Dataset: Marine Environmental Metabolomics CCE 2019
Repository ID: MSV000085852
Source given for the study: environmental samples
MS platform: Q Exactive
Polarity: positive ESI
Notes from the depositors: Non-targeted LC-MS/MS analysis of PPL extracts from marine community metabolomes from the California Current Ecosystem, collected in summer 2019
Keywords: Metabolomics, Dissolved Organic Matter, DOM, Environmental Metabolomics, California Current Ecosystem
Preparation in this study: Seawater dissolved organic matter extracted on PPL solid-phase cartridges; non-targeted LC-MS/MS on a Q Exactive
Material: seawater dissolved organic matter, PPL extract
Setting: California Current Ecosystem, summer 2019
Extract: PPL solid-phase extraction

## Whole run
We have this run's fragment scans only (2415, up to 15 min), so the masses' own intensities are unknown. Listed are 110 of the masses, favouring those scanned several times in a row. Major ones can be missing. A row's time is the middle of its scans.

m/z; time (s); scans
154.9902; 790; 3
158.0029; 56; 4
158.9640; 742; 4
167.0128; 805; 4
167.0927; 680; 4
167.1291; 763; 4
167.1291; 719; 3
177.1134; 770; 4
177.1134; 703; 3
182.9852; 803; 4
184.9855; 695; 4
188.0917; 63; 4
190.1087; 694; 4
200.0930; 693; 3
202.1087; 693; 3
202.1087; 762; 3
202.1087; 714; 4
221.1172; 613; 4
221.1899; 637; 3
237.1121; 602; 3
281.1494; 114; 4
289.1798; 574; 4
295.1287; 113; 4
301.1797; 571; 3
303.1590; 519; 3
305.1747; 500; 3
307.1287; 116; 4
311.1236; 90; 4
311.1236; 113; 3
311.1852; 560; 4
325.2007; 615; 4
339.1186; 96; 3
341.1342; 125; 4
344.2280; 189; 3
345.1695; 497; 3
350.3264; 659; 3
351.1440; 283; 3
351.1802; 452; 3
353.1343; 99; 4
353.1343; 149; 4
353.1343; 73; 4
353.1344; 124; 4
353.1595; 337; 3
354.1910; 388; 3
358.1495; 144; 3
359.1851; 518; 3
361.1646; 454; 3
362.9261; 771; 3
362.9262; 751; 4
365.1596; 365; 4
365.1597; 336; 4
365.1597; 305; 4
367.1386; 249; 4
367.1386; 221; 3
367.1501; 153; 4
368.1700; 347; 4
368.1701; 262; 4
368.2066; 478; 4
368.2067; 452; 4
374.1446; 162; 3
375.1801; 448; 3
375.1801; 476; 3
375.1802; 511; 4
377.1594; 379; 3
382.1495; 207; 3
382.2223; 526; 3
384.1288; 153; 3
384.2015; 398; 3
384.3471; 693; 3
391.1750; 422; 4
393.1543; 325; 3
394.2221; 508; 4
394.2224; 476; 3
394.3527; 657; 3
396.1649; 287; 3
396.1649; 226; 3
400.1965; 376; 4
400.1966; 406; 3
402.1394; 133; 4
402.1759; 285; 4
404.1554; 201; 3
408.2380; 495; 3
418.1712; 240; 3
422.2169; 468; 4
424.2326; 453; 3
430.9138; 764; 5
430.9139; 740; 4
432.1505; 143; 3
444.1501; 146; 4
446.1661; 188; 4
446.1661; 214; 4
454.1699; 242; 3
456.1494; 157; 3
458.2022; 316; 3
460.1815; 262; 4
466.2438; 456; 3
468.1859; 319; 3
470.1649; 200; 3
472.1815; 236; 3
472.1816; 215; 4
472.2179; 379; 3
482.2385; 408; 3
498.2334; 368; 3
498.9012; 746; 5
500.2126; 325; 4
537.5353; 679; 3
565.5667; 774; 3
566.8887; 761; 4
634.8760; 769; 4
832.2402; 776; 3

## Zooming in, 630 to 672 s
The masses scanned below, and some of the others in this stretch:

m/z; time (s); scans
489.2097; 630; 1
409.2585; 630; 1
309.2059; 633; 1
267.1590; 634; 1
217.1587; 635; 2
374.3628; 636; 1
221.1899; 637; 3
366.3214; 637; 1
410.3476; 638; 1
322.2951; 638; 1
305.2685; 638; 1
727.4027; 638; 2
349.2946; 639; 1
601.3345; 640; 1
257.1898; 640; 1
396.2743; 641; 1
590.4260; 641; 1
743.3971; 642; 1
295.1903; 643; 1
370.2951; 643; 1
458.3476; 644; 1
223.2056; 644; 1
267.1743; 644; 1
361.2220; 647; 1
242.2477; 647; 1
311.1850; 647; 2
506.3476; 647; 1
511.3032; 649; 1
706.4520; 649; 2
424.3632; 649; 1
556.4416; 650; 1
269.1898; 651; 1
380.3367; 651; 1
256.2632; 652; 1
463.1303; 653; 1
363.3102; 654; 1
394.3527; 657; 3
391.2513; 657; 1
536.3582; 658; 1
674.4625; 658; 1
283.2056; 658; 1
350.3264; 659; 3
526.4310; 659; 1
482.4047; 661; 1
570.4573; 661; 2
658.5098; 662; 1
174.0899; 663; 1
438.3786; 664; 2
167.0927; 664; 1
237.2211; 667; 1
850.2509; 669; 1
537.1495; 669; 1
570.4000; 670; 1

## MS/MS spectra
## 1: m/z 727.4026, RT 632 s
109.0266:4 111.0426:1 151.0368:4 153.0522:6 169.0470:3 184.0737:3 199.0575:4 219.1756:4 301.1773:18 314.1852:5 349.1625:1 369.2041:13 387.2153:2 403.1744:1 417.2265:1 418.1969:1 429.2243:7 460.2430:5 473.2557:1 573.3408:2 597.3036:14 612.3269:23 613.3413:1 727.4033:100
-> Ion formula probably C39H60NaO11+. (p = 0.63).
Peak assignments: 109.0266 C4H6NaO2+; 111.0426 C4H8NaO2+; 151.0368 C6H8NaO3+; 153.0522 C6H10NaO3+; 169.0470 C6H10NaO4+; 199.0575 C7H12NaO5+; 219.1756 C15H23O+; 301.1773 C17H26NaO3+; 314.1852 C18H27NaO3+•; 349.1625 C17H26NaO6+; 369.2041 C21H30NaO4+; 387.2153 C21H32NaO5+; 403.1744 C20H28NaO7+; 417.2265 C22H34NaO6+; 460.2430 C24H37NaO7+•; 473.2557 C27H37O7+; 573.3408 C31H50NaO8+; 597.3036 C32H46NaO9+; 612.3269 C33H49NaO9+•; 613.3413 C35H49O9+; 727.4033 C39H60NaO11+ precursor

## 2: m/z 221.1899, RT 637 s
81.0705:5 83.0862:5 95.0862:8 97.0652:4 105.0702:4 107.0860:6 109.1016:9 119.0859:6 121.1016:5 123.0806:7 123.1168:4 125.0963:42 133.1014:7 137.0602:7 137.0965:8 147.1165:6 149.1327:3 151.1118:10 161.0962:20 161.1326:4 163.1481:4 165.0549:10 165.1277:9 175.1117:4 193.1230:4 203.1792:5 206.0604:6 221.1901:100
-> Ion C15H25O+, likely [M+H]+ of C15H24O; structure open. (p = 0.97).
Peak assignments: 81.0705 C6H9+; 83.0862 C6H11+; 95.0862 C7H11+; 97.0652 C6H9O+; 105.0702 C8H9+; 107.0860 C8H11+; 109.1016 C8H13+; 119.0859 C9H11+; 121.1016 C9H13+; 123.0806 C8H11O+ loss of C7H14; 123.1168 C9H15+ loss of C6H10O; 125.0963 C8H13O+ loss of C7H12; 133.1014 C10H13+ loss of C5H12O; 137.0965 C9H13O+ loss of C6H12; 147.1165 C11H15+ loss of C4H10O; 149.1327 C11H17+ loss of C4H8O; 151.1118 C10H15O+ loss of C5H10; 161.1326 C12H17+ loss of C3H8O; 163.1481 C12H19+ loss of C3H6O; 165.1277 C11H17O+ loss of C4H8; 203.1792 C15H23+ loss of H2O; 221.1901 C15H25O+ precursor

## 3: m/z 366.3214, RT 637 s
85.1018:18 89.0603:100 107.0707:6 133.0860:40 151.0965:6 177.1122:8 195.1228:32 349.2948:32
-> Ion C19H44NO5+, likely [M+NH4]+ of C19H40O5; structure open. (p = 0.99). Likely class: Organooxygen compounds.
Candidates for C19H40O5 [M+NH4]+, with the chance of each: 2-[2-[2-(2-undecoxyethoxy)ethoxy]ethoxy]ethanol, CCCCCCCCCCCOCCOCCOCCOCCO 49%; other 51%
Peak assignments: 85.1018 C6H13+; 107.0707 C4H11O3+; 151.0965 C6H15O4+; 195.1228 C8H19O5+; 349.2948 C19H41O5+ loss of NH3

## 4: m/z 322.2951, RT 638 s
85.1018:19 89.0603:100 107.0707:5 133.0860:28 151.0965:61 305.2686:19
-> Tentatively 2-[2-(2-undecoxyethoxy)ethoxy]ethanol, CCCCCCCCCCCOCCOCCOCCO or a related isomer (C17H36O4, [M+NH4]+). (p = 0.69). Likely class: Organooxygen compounds.
Peak assignments: 85.1018 C6H13+; 107.0707 C4H11O3+; 151.0965 C6H15O4+; 305.2686 C17H37O4+ loss of NH3

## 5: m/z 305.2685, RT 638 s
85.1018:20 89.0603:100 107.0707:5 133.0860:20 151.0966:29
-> Comes out with scan 4, and together they fit one molecule, C17H36O4, as [M+NH4]+ there and [M+H]+ here. So this ion is probably C17H37O4+.
Peak assignments: 85.1018 C6H13+; 107.0707 C4H11O3+; 151.0966 C6H15O4+

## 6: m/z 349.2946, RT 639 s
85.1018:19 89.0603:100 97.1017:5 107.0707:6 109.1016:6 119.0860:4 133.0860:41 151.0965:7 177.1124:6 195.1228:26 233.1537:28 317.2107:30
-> Elutes with scan 3, and the two masses fit one molecule, C19H40O5, as [M+NH4]+ there and [M+H]+ here. Tentatively 2-[2-[2-(2-undecoxyethoxy)ethoxy]ethoxy]ethanol, CCCCCCCCCCCOCCOCCOCCOCCO or a related isomer (C19H40O5, [M+H]+). (p = 0.52). Likely class: Organooxygen compounds.
Peak assignments: 85.1018 C6H13+; 97.1017 C7H13+; 107.0707 C4H11O3+; 109.1016 C8H13+; 119.0860 C9H11+; 151.0965 C6H15O4+; 195.1228 C8H19O5+

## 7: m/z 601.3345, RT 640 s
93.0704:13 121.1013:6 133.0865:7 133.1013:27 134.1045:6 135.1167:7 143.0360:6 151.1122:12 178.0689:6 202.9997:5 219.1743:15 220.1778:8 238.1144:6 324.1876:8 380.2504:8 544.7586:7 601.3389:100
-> By mass alone: 151.1122 C10H15O+, 135.1167 C10H15+, 133.1013 C10H13+, 133.0865 C6H13O3+, 121.1013 C9H13+, 93.0704 C7H9+.

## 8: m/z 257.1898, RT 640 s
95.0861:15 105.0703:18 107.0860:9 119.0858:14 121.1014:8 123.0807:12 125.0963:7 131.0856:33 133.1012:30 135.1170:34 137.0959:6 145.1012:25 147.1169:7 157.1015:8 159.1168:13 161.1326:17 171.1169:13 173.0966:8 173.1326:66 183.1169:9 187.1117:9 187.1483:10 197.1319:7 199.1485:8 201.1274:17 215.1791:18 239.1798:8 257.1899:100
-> Ion formula C18H25O+; adduct and structure open. (p = 1.00).
Peak assignments: 95.0861 C7H11+; 105.0703 C8H9+; 107.0860 C8H11+; 119.0858 C9H11+; 121.1014 C9H13+; 123.0807 C8H11O+; 125.0963 C8H13O+; 131.0856 C10H11+; 133.1012 C10H13+; 135.1170 C10H15+; 137.0959 C9H13O+; 145.1012 C11H13+; 147.1169 C11H15+; 157.1015 C12H13+; 159.1168 C12H15+ loss of C6H10O; 161.1326 C12H17+ loss of C6H8O; 171.1169 C13H15+ loss of C5H10O; 173.0966 C12H13O+ loss of C6H12; 173.1326 C13H17+ loss of C5H8O; 183.1169 C14H15+ loss of C4H10O; 187.1117 C13H15O+ loss of C5H10; 187.1483 C14H19+ loss of C4H6O; 199.1485 C15H19+ loss of C3H6O; 201.1274 C14H17O+ loss of C4H8; 239.1798 C18H23+ loss of H2O; 257.1899 C18H25O+ precursor

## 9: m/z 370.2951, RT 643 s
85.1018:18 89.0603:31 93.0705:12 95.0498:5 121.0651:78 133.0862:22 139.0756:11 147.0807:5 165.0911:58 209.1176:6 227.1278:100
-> Ion C21H40NO4+, likely [M+NH4]+ of C21H36O4; structure open. (p = 0.98). Likely class: Phenol ethers.
Candidates for C21H36O4 [M+NH4]+, with the chance of each: CCCCCCC(C)(C)c1ccc(OCCOCCOCCO)cc1 29%; other 71%
Peak assignments: 85.1018 C6H13+; 93.0705 C7H9+; 95.0498 C6H7O+; 121.0651 C8H9O+; 139.0756 C8H11O2+; 147.0807 C10H11O+; 165.0911 C10H13O2+; 227.1278 C12H19O4+

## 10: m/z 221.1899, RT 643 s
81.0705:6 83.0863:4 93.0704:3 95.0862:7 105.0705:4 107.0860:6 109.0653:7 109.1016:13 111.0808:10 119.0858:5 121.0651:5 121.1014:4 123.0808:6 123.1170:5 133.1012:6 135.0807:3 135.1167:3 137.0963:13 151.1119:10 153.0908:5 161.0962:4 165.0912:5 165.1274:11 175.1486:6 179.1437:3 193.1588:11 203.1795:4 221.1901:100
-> Ion C15H25O+, likely [M+H]+ of C15H24O; structure open. (p = 0.86).
Peak assignments: 81.0705 C6H9+; 83.0863 C6H11+; 93.0704 C7H9+; 95.0862 C7H11+; 105.0705 C8H9+; 107.0860 C8H11+; 109.0653 C7H9O+; 109.1016 C8H13+; 111.0808 C7H11O+; 119.0858 C9H11+; 121.0651 C8H9O+; 121.1014 C9H13+; 123.0808 C8H11O+ loss of C7H14; 123.1170 C9H15+ loss of C6H10O; 133.1012 C10H13+ loss of C5H12O; 135.0807 C9H11O+ loss of C6H14; 135.1167 C10H15+ loss of C5H10O; 137.0963 C9H13O+ loss of C6H12; 151.1119 C10H15O+ loss of C5H10; 165.1274 C11H17O+ loss of C4H8; 175.1486 C13H19+ loss of C2H6O; 179.1437 C12H19O+ loss of C3H6; 193.1588 C13H21O+ loss of C2H4; 203.1795 C15H23+ loss of H2O; 221.1901 C15H25O+ precursor

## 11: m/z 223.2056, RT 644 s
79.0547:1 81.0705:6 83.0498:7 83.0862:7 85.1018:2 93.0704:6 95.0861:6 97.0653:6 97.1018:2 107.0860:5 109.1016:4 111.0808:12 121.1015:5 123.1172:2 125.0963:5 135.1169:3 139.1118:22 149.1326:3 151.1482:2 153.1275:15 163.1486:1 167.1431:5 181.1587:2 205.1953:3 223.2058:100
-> Ion C15H27O+, likely [M+H]+ of C15H26O; structure open. (p = 0.99).
Peak assignments: 79.0547 C6H7+; 81.0705 C6H9+; 83.0498 C5H7O+; 83.0862 C6H11+; 85.1018 C6H13+; 93.0704 C7H9+; 95.0861 C7H11+; 97.0653 C6H9O+; 97.1018 C7H13+; 107.0860 C8H11+; 109.1016 C8H13+; 111.0808 C7H11O+; 121.1015 C9H13+; 123.1172 C9H15+; 125.0963 C8H13O+ loss of C7H14; 135.1169 C10H15+ loss of C5H12O; 139.1118 C9H15O+ loss of C6H12; 149.1326 C11H17+ loss of C4H10O; 151.1482 C11H19+ loss of C4H8O; 153.1275 C10H17O+ loss of C5H10; 163.1486 C12H19+ loss of C3H8O; 167.1431 C11H19O+ loss of C4H8; 181.1587 C12H21O+ loss of C3H6; 205.1953 C15H25+ loss of H2O; 223.2058 C15H27O+ precursor

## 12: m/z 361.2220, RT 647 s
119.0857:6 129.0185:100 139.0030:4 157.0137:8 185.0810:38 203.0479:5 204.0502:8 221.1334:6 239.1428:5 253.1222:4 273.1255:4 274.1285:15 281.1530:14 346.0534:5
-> Tributyl citrate, CCCCOC(=O)CC(O)(CC(=O)OCCCC)C(=O)OCCCC or a close isomer (C18H32O7, [M+H]+). (p = 0.94). Likely class: Carboxylic acids and derivatives.
Candidates for C18H32O7 [M+H]+, with the chance of each: Tributyl citrate, CCCCOC(=O)CC(O)(CC(=O)OCCCC)C(=O)OCCCC 28%; tris(2-methylpropyl) 2-hydroxypropane-1,2,3-tricarboxylate, CC(C)COC(=O)CC(O)(CC(=O)OCC(C)C)C(=O)OCC(C)C 4%; other 68%
Peak assignments: 119.0857 C9H11+; 129.0185 C5H5O4+; 157.0137 C6H5O5+; 185.0810 C9H13O4+

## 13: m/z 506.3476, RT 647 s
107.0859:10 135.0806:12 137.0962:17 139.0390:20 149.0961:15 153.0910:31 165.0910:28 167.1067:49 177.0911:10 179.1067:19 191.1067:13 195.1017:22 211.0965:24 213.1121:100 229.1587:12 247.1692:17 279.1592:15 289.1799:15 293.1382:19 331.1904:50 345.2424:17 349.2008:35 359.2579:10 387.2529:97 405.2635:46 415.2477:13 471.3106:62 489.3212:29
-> Ion formula C29H48NO6+; adduct and structure open. (p = 1.00).
Peak assignments: 107.0859 C8H11+; 135.0806 C9H11O+; 137.0962 C9H13O+; 139.0390 C7H7O3+; 149.0961 C10H13O+; 153.0910 C9H13O2+; 165.0910 C10H13O2+; 167.1067 C10H15O2+; 177.0911 C11H13O2+; 179.1067 C11H15O2+; 191.1067 C12H15O2+; 195.1017 C11H15O3+; 211.0965 C11H15O4+; 213.1121 C11H17O4+; 229.1587 C16H21O+; 247.1692 C16H23O2+; 279.1592 C16H23O4+; 289.1799 C18H25O3+; 293.1382 C16H21O5+; 331.1904 C20H27O4+; 345.2424 C22H33O3+; 349.2008 C20H29O5+; 359.2579 C23H35O3+; 387.2529 C24H35O4+; 405.2635 C24H37O5+; 471.3106 C29H43O5+ loss of H2O + NH3; 489.3212 C29H45O6+ loss of NH3

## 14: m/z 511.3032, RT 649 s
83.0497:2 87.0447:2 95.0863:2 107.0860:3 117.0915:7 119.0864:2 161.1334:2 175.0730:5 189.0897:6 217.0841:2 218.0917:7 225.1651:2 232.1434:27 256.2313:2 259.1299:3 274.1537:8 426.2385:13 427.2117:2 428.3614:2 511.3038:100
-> Ion C29H44NaO6+, likely [M+Na]+ of C29H44O6; structure open. This ion alone may not settle the call. (p = 0.90).
Peak assignments: 83.0497 C5H7O+; 87.0447 C4H7O2+; 95.0863 C7H11+; 107.0860 C8H11+; 117.0915 C6H13O2+; 119.0864 C9H11+; 161.1334 C12H17+; 175.0730 C9H12NaO2+; 189.0897 C10H14NaO2+; 217.0841 C11H14NaO3+; 218.0917 C11H15NaO3+•; 225.1651 C17H21+; 426.2385 C24H35NaO5+•; 427.2117 C23H32NaO6+ loss of C6H12; 511.3038 C29H44NaO6+ precursor

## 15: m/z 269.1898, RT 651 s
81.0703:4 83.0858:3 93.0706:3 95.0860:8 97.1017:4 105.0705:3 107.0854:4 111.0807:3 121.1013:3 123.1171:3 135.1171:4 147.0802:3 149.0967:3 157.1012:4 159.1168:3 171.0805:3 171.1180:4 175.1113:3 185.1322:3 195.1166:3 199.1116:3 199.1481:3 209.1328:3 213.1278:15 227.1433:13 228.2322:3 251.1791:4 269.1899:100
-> Ion formula C19H25O+; adduct and structure open. (p = 1.00).
Peak assignments: 81.0703 C6H9+; 83.0858 C6H11+; 93.0706 C7H9+; 95.0860 C7H11+; 97.1017 C7H13+; 105.0705 C8H9+; 107.0854 C8H11+; 111.0807 C7H11O+; 121.1013 C9H13+; 123.1171 C9H15+; 135.1171 C10H15+; 147.0802 C10H11O+; 149.0967 C10H13O+; 157.1012 C12H13+; 159.1168 C12H15+; 171.0805 C12H11O+ loss of C7H14; 171.1180 C13H15+ loss of C6H10O; 185.1322 C14H17+ loss of C5H8O; 195.1166 C15H15+ loss of C4H10O; 199.1116 C14H15O+ loss of C5H10; 199.1481 C15H19+ loss of C4H6O; 209.1328 C16H17+ loss of C3H8O; 213.1278 C15H17O+ loss of C4H8; 227.1433 C16H19O+ loss of C3H6; 269.1899 C19H25O+ precursor

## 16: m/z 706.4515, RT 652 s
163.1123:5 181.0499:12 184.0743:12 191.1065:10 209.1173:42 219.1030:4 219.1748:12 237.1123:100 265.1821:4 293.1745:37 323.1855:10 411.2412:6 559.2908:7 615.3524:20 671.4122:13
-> Ion formula probably C39H64NO10+. (p = 0.61).
Peak assignments: 163.1123 C11H15O+; 181.0499 C9H9O4+; 191.1065 C12H15O2+; 209.1173 C12H17O3+; 219.1030 C13H15O3+; 219.1748 C15H23O+; 237.1123 C13H17O4+; 323.1855 C18H27O5+

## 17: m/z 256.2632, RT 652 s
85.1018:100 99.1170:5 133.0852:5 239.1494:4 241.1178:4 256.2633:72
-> Ion formula C16H34NO+; adduct and structure open. (p = 0.99).
Peak assignments: 85.1018 C6H13+; 99.1170 C7H15+; 256.2633 C16H34NO+ precursor

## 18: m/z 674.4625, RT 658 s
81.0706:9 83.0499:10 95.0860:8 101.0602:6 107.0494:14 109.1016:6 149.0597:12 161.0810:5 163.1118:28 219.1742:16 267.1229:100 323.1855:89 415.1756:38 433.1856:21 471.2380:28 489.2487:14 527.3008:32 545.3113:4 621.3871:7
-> [M+NH4]+ of C39H60O8, probably CC(C)(C)c1cc(CCC(=O)OCC(CO)(CO)COC(=O)CCc2cc(C(C)(C)C)c(O)c(C(C)(C)C)c2)cc(C(C)(C)C)c1O. (p = 0.76). Likely class: Benzene and substituted derivatives.
Candidates for C39H60O8 [M+NH4]+, with the chance of each: CC(C)(C)c1cc(CCC(=O)OCC(CO)(CO)COC(=O)CCc2cc(C(C)(C)C)c(O)c(C(C)(C)C)c2)cc(C(C)(C)C)c1O 76%; other 24%
Peak assignments: 81.0706 C6H9+; 83.0499 C5H7O+; 95.0860 C7H11+; 101.0602 C5H9O2+; 107.0494 C7H7O+ hydroxybenzyl; 109.1016 C8H13+; 149.0597 C9H9O2+; 161.0810 C7H13O4+; 163.1118 C11H15O+; 219.1742 C15H23O+ from *Cc1cc(C(C)(C)C)c(O)c(C(C)(C)C)c1; 267.1229 C14H19O5+; 323.1855 C18H27O5+; 433.1856 C23H29O8+; 489.2487 C27H37O8+; 545.3113 C31H45O8+

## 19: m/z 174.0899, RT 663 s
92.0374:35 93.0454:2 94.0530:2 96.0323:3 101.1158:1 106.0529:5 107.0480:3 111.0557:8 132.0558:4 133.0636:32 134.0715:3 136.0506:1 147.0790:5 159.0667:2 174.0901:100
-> Losses from the precursor: HCN to 147.0790. By mass alone: 134.0715 C7H8N3+, 132.0558 C7H6N3+.

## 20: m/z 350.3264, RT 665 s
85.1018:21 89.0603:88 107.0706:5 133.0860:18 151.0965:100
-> Tentatively 2-[2-(2-tridecoxyethoxy)ethoxy]ethanol, CCCCCCCCCCCCCOCCOCCOCCO or a related isomer (C19H40O4, [M+NH4]+). (p = 0.56). Likely class: Organooxygen compounds.
Peak assignments: 85.1018 C6H13+; 107.0706 C4H11O3+; 151.0965 C6H15O4+

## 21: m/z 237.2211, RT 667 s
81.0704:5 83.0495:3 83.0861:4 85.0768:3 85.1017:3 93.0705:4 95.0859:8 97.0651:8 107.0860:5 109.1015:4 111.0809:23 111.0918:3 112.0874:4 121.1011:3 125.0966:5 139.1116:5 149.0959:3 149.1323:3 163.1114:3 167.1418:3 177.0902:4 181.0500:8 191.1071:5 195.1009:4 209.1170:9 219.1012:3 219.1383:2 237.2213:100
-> Ion C16H29O+, likely [M+H]+ of C16H28O; structure open. (p = 0.90).
Peak assignments: 81.0704 C6H9+; 83.0495 C5H7O+; 83.0861 C6H11+; 85.1017 C6H13+; 93.0705 C7H9+; 95.0859 C7H11+; 97.0651 C6H9O+; 107.0860 C8H11+; 109.1015 C8H13+; 111.0809 C7H11O+; 121.1011 C9H13+; 125.0966 C8H13O+; 139.1116 C9H15O+ loss of C7H14; 149.1323 C11H17+ loss of C5H12O; 237.2213 C16H29O+ precursor

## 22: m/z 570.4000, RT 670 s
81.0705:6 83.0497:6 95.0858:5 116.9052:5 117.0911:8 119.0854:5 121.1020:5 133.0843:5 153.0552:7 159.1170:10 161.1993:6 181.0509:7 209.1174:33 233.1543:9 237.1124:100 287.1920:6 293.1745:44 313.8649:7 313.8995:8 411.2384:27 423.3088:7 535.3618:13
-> Ion C31H56NO8+, likely [M+NH4]+ of C31H52O8; structure open. (p = 0.71).
Peak assignments: 81.0705 C6H9+; 83.0497 C5H7O+; 95.0858 C7H11+; 117.0911 C6H13O2+; 119.0854 C9H11+; 121.1020 C9H13+; 153.0552 C8H9O3+; 159.1170 C12H15+; 181.0509 C9H9O4+; 209.1174 C12H17O3+; 233.1543 C15H21O2+; 237.1124 C13H17O4+; 411.2384 C22H35O7+

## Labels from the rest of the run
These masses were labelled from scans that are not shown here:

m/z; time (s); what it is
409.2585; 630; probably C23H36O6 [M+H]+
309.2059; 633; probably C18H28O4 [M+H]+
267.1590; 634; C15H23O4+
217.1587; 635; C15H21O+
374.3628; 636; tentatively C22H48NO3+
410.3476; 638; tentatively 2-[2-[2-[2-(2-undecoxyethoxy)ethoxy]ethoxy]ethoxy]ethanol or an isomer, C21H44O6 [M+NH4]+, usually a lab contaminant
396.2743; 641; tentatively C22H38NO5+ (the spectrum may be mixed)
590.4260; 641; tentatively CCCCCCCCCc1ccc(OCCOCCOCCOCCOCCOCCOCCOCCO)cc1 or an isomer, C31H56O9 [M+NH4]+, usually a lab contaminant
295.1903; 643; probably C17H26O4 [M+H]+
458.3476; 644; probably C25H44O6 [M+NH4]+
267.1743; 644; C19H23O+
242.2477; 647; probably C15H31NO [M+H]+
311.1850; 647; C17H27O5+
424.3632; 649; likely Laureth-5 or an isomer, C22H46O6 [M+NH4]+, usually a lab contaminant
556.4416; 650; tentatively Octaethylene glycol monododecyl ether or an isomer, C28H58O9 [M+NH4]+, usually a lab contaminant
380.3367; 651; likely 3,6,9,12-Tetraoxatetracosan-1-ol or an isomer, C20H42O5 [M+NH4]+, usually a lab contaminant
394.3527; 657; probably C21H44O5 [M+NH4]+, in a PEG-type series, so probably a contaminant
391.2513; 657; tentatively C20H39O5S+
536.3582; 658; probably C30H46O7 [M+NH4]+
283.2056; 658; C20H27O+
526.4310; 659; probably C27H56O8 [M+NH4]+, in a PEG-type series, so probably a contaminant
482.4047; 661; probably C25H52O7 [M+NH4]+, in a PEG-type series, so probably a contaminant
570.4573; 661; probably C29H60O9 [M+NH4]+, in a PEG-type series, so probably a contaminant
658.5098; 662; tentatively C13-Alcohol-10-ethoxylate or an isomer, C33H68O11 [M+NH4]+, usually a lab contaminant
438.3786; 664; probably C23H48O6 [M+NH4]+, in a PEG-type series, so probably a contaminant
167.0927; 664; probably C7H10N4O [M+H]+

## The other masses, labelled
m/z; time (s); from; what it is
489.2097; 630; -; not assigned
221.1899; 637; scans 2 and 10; probably C15H24O [M+H]+
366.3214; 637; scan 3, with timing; probably [M+NH4]+ of the molecule that gives 349.2946 (C19H40O5), usually a lab contaminant
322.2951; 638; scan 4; tentatively 2-[2-(2-undecoxyethoxy)ethoxy]ethanol or an isomer, C17H36O4 [M+NH4]+, usually a lab contaminant
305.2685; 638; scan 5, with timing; probably [M+H]+ of the molecule that gives 322.2951 (tentatively 2-[2-(2-undecoxyethoxy)ethoxy]ethanol or an isomer), usually a lab contaminant
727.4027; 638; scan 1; tentatively C39H60NaO11+
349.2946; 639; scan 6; tentatively 2-[2-[2-(2-undecoxyethoxy)ethoxy]ethoxy]ethanol or an isomer, C19H40O5 [M+H]+, usually a lab contaminant
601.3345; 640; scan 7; not assigned
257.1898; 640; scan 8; C18H25O+
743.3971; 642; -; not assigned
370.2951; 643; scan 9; probably C21H36O4 [M+NH4]+
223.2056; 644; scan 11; probably C15H26O [M+H]+
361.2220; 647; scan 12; Tributyl citrate or an isomer, C18H32O7 [M+H]+, usually a lab contaminant
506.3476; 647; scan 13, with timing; probably [M+NH4]+ of the molecule that gives 511.3032 (C29H44O6)
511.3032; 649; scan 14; probably C29H44O6 [M+Na]+
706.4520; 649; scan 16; tentatively C39H64NO10+
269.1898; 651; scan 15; C19H25O+
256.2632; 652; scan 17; C16H34NO+
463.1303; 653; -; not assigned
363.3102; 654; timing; probably [M+H]+ of the molecule that gives 380.3367 (likely 3,6,9,12-Tetraoxatetracosan-1-ol or an isomer), usually a lab contaminant
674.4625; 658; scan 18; likely CC(C)(C)c1cc(CCC(=O)OCC(CO)(CO)COC(=O)CCc2cc(C(C)(C)C)c(O)c(C(C)(C)C)c2)cc(C(C)(C)C)c1O, C39H60O8 [M+NH4]+, usually a lab contaminant
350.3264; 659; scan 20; tentatively 2-[2-(2-tridecoxyethoxy)ethoxy]ethanol or an isomer, C19H40O4 [M+NH4]+, usually a lab contaminant
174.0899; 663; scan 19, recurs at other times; not assigned (perhaps background, or a peak's tail)
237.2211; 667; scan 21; probably C16H28O [M+H]+
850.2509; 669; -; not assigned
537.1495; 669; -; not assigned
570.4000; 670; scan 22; probably C31H52O8 [M+NH4]+

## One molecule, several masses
- At 638 s, 2 masses probably come from one molecule, tentatively 2-[2-(2-undecoxyethoxy)ethoxy]ethanol or an isomer (C17H36O4), usually a lab contaminant: 322.2951 [M+NH4]+ and 305.2685 [M+H]+.
- At 639 s, 2 masses probably come from one molecule, tentatively 2-[2-[2-(2-undecoxyethoxy)ethoxy]ethoxy]ethanol or an isomer (C19H40O5), usually a lab contaminant: 349.2946 [M+H]+ and 366.3214 [M+NH4]+.
- At 649 s, 2 masses probably come from one molecule, C29H44O6: 511.3032 [M+Na]+ and 506.3476 [M+NH4]+.
- At 651 s, 2 masses probably come from one molecule, likely 3,6,9,12-Tetraoxatetracosan-1-ol or an isomer (C20H42O5), usually a lab contaminant: 380.3367 [M+NH4]+ and 363.3102 [M+H]+.